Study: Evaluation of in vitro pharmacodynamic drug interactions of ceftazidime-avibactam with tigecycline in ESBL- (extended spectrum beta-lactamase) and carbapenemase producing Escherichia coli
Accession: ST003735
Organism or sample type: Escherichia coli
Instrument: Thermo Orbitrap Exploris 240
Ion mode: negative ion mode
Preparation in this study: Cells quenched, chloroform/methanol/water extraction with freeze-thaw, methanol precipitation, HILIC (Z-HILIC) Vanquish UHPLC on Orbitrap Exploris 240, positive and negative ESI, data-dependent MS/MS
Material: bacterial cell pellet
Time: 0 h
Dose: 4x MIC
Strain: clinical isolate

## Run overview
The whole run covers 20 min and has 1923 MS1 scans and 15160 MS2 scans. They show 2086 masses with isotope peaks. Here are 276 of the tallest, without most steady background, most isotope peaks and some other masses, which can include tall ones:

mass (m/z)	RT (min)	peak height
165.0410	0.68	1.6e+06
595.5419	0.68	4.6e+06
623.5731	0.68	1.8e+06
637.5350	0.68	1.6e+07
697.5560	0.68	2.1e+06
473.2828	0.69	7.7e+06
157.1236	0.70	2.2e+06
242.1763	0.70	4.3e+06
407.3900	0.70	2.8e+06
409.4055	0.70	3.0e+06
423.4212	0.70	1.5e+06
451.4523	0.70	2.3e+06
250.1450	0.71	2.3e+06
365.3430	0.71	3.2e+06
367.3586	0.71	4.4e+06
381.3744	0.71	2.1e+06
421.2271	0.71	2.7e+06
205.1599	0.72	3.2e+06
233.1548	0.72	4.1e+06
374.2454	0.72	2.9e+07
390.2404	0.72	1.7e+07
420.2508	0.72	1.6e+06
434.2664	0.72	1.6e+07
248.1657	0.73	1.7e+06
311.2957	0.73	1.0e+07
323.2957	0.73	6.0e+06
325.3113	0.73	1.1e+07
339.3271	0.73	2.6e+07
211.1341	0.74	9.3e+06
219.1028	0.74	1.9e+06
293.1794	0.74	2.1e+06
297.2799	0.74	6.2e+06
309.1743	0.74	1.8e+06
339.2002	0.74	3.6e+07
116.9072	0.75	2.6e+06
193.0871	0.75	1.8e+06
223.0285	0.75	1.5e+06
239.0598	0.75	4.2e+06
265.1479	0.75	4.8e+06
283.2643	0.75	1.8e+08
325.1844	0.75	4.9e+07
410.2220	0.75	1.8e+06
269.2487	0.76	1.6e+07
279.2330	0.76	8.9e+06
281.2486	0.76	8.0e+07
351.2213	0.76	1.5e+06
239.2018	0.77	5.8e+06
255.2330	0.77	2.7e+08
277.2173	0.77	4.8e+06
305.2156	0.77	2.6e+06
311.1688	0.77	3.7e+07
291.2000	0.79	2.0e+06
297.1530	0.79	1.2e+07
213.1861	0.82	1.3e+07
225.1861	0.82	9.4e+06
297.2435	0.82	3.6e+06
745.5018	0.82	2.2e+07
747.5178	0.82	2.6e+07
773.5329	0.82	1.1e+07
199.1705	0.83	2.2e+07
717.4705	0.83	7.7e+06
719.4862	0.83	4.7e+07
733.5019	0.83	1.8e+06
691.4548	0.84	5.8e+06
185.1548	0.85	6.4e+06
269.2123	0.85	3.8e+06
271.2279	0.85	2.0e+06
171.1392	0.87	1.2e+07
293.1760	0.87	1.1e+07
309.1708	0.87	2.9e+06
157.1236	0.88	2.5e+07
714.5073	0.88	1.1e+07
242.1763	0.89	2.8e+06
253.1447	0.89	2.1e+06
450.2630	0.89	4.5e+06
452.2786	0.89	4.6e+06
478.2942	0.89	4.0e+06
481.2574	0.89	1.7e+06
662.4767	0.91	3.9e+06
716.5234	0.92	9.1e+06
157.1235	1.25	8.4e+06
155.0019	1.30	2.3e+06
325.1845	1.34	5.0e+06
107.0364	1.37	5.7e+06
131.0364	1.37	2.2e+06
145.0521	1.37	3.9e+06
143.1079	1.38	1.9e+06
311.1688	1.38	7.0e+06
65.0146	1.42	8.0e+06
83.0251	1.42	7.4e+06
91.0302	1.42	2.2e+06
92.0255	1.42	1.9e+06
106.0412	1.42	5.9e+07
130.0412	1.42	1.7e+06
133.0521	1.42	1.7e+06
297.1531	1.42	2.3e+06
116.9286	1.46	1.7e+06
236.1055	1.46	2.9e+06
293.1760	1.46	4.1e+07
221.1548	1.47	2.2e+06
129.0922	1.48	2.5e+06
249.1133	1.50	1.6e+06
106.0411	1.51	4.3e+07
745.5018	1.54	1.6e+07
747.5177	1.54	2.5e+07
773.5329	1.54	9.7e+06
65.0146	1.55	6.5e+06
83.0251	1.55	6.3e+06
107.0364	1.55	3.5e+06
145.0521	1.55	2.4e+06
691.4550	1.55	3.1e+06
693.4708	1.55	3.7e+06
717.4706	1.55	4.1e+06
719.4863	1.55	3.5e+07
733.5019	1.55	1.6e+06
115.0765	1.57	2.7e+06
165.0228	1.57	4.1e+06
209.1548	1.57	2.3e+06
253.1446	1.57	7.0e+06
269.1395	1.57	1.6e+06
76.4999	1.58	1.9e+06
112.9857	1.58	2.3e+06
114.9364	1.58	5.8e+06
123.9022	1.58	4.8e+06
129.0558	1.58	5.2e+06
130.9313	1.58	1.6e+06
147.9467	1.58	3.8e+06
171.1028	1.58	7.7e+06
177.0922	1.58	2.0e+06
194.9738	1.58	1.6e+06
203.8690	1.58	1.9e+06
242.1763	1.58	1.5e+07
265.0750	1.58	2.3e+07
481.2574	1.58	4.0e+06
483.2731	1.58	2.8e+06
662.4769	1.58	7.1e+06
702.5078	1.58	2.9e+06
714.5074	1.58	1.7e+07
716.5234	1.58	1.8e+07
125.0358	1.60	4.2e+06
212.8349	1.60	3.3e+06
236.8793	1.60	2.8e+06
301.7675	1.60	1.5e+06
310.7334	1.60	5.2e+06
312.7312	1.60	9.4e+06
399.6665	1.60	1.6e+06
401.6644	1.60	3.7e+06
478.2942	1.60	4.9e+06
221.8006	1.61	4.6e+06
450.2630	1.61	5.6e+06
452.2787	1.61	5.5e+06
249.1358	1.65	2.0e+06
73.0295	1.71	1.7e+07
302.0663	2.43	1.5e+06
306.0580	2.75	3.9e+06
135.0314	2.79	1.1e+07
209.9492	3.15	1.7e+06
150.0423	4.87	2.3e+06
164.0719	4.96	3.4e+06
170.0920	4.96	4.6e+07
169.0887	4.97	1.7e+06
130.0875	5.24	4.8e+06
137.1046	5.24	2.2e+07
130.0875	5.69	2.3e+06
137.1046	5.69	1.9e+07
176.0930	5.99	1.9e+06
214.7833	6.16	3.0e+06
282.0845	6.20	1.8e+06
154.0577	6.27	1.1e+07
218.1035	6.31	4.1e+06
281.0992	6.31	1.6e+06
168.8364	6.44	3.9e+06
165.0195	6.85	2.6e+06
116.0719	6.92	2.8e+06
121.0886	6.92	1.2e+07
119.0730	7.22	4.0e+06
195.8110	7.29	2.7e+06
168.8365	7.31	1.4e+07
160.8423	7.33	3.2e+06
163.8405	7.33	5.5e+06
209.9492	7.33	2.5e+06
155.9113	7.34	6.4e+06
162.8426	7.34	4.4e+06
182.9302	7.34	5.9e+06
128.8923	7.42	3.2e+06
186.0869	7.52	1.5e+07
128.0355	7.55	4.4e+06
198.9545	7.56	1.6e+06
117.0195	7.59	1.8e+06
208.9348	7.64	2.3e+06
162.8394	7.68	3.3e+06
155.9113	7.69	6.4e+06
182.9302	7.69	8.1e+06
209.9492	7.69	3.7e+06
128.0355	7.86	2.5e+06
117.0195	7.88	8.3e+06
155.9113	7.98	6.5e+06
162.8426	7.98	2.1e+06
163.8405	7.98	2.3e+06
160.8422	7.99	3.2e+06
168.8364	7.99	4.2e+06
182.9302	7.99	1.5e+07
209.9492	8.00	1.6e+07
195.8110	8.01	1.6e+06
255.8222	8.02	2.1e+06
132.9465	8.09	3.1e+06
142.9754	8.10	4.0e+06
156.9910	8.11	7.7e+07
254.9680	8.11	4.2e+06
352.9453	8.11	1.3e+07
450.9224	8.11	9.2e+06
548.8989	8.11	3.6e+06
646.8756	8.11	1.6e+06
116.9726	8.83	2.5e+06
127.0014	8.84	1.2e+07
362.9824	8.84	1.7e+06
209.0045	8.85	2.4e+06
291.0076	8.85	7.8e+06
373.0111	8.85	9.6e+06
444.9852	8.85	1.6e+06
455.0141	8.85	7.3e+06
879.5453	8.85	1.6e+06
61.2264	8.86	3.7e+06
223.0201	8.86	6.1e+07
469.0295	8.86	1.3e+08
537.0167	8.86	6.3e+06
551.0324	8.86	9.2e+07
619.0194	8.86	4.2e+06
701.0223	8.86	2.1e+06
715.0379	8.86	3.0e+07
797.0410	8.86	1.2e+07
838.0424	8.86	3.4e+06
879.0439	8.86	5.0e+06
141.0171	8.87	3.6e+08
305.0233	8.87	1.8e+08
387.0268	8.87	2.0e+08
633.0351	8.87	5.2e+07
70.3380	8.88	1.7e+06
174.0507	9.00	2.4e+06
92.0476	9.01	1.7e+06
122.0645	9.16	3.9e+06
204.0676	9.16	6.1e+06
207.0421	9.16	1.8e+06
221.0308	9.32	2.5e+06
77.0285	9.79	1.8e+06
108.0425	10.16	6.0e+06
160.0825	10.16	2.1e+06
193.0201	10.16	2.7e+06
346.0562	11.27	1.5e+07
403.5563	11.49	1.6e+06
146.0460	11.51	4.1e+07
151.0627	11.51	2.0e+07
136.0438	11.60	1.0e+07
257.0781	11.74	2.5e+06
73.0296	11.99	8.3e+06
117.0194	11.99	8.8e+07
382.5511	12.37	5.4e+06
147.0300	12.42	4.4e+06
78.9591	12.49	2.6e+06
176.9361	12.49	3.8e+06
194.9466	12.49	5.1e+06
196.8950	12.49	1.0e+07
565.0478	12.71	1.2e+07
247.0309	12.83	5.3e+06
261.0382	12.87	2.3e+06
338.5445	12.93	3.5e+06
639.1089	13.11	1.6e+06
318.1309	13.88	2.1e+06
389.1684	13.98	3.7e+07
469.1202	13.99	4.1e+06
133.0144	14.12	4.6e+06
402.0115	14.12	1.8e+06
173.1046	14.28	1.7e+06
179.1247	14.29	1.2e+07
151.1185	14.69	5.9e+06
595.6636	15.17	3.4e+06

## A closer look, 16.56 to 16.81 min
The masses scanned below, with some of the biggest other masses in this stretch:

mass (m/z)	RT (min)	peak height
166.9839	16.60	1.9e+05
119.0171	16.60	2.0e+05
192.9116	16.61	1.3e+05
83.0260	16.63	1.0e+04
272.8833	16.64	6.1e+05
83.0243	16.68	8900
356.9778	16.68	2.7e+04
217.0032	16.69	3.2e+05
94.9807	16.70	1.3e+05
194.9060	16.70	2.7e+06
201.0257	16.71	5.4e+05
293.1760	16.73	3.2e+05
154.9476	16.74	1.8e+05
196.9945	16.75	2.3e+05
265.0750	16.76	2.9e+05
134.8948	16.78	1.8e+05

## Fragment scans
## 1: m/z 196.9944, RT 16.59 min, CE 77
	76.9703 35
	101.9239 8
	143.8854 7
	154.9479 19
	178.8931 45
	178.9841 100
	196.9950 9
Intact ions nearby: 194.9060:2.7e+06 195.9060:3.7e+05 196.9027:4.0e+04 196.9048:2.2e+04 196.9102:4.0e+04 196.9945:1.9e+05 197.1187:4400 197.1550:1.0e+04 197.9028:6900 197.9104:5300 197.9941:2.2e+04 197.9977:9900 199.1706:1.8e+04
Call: Likely inorganic or metal-containing ion. Confidence 0.80.

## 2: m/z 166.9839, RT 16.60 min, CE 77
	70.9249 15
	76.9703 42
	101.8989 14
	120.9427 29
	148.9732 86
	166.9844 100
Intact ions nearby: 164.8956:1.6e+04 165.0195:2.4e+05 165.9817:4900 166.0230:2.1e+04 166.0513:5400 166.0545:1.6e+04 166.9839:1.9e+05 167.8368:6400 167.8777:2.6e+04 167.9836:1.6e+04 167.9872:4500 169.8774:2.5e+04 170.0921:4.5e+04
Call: Likely inorganic or metal-containing ion. Confidence 0.65.

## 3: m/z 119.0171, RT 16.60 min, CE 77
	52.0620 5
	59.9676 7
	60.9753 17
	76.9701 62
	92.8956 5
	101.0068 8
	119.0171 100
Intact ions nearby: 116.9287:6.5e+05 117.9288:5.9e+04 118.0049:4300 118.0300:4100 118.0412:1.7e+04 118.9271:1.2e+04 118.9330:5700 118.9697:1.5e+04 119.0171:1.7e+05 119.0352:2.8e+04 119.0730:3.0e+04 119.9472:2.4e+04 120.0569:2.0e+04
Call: Losses from the precursor: H2O to 101.0068, C3H6 to 76.9701. Best ion formula, uncertain: C4H7O2S-. Confidence 0.51.

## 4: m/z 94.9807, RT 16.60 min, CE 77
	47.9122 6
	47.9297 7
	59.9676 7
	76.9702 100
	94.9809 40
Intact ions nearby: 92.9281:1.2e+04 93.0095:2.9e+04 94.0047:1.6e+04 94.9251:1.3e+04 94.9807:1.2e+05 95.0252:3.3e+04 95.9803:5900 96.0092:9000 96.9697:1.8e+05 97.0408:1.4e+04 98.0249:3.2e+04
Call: Losses from the precursor: H2O to 76.9702. CH3O3S-; most likely CH4O3S as [M-H]-. No structure assigned. This scan alone may not settle the call. Confidence 0.78.
Possible structures for CH4O3S [M-H]- (probability):
  Methanesulfonic acid, CS(=O)(=O)O (0.29)
  C=S(=O)(O)O (0.05)
  hydroxymethanesulfinic acid, O=S(O)CO (0.03)
  other (0.63)

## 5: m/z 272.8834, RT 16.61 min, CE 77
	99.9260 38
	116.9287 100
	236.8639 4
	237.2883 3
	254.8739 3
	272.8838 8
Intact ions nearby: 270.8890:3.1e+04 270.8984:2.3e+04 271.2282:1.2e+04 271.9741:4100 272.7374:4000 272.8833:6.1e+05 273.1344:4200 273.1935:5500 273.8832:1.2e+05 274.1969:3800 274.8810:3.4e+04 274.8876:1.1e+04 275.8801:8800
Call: Likely inorganic or metal-containing ion. This scan alone may not settle the call. Confidence 0.78.

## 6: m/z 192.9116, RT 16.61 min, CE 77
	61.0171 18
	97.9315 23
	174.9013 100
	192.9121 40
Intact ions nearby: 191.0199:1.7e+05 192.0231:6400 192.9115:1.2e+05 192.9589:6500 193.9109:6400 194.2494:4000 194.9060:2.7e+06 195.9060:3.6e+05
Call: Likely inorganic or metal-containing ion. This scan alone may not settle the call. Confidence 0.78.

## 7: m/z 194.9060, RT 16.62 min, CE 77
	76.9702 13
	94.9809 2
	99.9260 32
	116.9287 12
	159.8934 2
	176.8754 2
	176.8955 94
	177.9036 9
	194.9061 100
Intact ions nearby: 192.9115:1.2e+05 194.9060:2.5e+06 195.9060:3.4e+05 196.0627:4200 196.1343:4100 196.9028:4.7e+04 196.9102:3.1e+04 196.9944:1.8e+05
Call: Likely inorganic or metal-containing ion. Confidence 0.80.

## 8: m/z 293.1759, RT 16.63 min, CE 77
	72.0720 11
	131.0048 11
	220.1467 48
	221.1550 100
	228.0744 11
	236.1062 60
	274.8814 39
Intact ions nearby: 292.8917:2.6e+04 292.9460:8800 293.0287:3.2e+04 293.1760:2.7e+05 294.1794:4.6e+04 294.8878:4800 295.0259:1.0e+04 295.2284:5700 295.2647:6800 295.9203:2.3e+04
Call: Formula candidates: C17H25O4- 0.83.

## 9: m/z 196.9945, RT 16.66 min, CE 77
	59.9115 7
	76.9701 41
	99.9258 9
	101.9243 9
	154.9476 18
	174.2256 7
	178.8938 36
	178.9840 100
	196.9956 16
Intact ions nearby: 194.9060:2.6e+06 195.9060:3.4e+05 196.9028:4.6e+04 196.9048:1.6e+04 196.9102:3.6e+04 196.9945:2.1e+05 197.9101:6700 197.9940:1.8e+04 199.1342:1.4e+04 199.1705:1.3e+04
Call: Likely inorganic or metal-containing ion. Confidence 0.80.

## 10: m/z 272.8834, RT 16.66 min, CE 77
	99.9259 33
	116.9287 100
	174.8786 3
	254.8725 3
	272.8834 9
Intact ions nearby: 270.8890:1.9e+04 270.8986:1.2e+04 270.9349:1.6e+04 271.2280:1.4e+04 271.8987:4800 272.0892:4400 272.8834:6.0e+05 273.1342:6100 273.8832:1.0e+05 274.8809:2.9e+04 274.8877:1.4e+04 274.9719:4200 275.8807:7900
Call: Likely inorganic or metal-containing ion. This scan alone may not settle the call. Confidence 0.78.

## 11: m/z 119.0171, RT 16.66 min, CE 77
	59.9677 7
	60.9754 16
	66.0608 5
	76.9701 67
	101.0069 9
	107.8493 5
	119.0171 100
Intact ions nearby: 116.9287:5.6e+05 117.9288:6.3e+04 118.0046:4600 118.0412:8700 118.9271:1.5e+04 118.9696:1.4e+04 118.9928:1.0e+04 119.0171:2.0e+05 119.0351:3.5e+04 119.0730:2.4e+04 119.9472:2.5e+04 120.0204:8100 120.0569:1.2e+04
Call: Losses from the precursor: H2O to 101.0069, C3H6 to 76.9701. Best ion formula, uncertain: C4H7O2S-. Confidence 0.51. Likely class: Sulfonyls.

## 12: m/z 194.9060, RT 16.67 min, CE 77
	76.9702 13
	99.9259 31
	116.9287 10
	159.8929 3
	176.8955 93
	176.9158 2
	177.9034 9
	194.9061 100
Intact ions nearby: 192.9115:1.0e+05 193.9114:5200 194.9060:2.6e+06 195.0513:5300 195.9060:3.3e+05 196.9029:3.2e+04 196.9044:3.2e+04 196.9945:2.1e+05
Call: Likely inorganic or metal-containing ion. Confidence 0.80.

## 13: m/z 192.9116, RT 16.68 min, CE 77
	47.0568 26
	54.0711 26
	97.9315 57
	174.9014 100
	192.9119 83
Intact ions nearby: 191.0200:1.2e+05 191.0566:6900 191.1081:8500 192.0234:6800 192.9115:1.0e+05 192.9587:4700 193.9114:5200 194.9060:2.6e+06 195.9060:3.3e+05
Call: Likely inorganic or metal-containing ion. Confidence 0.65.

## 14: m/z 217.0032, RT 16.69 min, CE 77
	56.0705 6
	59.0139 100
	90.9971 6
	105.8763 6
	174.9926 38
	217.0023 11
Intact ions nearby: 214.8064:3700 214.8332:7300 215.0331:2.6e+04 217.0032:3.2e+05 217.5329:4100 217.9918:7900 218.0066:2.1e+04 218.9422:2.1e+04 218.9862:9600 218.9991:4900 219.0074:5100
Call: Losses from the precursor: C2H2O to 174.9926.

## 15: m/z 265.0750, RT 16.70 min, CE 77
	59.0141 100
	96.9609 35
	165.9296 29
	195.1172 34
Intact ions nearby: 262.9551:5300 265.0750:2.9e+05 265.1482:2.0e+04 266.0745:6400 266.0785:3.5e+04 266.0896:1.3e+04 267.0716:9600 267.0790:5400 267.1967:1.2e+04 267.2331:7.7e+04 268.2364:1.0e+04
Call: Best ion formula, uncertain: C10H17O6S-. Confidence 0.62.

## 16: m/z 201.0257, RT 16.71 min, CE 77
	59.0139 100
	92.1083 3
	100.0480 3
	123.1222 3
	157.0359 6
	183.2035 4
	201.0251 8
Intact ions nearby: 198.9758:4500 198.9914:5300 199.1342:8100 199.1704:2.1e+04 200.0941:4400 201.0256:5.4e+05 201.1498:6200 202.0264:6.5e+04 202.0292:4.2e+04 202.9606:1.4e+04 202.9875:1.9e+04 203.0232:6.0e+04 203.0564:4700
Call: Formula candidates: C5H13O4S2- 0.09.

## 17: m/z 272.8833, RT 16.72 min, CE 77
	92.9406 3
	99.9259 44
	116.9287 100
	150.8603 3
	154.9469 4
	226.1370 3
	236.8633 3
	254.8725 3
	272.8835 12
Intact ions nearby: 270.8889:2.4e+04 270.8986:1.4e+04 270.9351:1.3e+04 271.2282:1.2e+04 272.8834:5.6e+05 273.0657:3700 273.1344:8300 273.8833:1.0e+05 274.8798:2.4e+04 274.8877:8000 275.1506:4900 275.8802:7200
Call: Likely inorganic or metal-containing ion. This scan alone may not settle the call. Confidence 0.78.

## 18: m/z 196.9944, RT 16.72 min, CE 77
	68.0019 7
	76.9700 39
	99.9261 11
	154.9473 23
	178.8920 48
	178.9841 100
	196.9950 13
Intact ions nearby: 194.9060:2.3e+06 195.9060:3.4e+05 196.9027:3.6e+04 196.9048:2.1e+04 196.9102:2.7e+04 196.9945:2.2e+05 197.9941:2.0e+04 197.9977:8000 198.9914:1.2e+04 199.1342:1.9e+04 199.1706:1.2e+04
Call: Likely inorganic or metal-containing ion. Confidence 0.80.

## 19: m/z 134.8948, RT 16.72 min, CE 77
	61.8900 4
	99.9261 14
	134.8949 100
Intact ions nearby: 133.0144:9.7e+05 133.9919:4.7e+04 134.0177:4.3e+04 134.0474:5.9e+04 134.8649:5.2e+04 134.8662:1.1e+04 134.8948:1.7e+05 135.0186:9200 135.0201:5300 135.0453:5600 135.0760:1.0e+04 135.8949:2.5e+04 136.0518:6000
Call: Likely inorganic or metal-containing ion. This scan alone may not settle the call. Confidence 0.78.

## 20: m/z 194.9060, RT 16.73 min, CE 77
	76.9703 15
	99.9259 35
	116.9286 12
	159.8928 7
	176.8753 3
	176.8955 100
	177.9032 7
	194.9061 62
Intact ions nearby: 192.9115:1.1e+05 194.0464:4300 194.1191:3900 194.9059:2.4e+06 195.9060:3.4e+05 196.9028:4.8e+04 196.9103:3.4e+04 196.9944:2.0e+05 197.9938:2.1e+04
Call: Likely inorganic or metal-containing ion. Confidence 0.80.

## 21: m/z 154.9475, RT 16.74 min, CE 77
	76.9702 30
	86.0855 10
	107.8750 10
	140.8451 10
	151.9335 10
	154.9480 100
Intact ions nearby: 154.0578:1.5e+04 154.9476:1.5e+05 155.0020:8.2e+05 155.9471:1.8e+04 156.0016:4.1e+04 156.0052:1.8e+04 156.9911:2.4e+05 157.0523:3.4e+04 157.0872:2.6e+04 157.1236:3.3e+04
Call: Likely inorganic or metal-containing ion. Confidence 0.65. The spectrum may be mixed.

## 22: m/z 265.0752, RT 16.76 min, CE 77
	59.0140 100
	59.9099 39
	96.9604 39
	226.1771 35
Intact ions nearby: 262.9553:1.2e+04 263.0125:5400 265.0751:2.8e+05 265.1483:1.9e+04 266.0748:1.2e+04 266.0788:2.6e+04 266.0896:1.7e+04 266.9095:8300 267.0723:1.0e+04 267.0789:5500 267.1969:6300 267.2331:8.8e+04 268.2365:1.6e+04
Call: Best ion formula, uncertain: C10H17O6S-. Confidence 0.83.

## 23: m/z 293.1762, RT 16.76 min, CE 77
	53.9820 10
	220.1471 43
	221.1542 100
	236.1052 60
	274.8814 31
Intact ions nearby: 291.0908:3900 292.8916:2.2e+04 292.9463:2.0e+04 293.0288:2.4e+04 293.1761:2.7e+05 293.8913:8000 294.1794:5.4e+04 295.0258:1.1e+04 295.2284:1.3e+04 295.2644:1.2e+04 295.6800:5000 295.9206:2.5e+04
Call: Formula candidates: C17H25O4- 0.90.

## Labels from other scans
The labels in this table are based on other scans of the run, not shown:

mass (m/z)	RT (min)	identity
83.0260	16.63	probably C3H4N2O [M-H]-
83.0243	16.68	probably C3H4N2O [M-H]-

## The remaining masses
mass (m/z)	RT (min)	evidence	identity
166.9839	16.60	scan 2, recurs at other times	probably an inorganic or metal-containing ion (perhaps background, or a peak's tail)
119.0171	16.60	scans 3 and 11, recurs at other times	tentatively C4H7O2S- (perhaps background, or a peak's tail)
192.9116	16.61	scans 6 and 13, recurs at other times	probably an inorganic or metal-containing ion (perhaps background, or a peak's tail)
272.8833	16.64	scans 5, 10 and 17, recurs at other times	probably an inorganic or metal-containing ion (perhaps background, or a peak's tail)
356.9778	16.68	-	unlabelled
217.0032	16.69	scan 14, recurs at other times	unlabelled (perhaps background, or a peak's tail)
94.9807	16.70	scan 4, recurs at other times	probably CH4O3S [M-H]- (perhaps background, or a peak's tail)
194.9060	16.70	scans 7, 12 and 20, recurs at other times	probably an inorganic or metal-containing ion (perhaps background, or a peak's tail)
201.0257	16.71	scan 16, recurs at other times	unlabelled (perhaps background, or a peak's tail)
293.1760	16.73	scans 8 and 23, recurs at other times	unlabelled (perhaps background, or a peak's tail)
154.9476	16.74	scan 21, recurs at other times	probably an inorganic or metal-containing ion (perhaps background, or a peak's tail)
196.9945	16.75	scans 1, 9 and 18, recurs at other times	probably an inorganic or metal-containing ion (perhaps background, or a peak's tail)
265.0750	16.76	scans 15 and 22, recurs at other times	tentatively C10H17O6S- (perhaps background, or a peak's tail)
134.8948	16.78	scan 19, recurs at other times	probably an inorganic or metal-containing ion (perhaps background, or a peak's tail)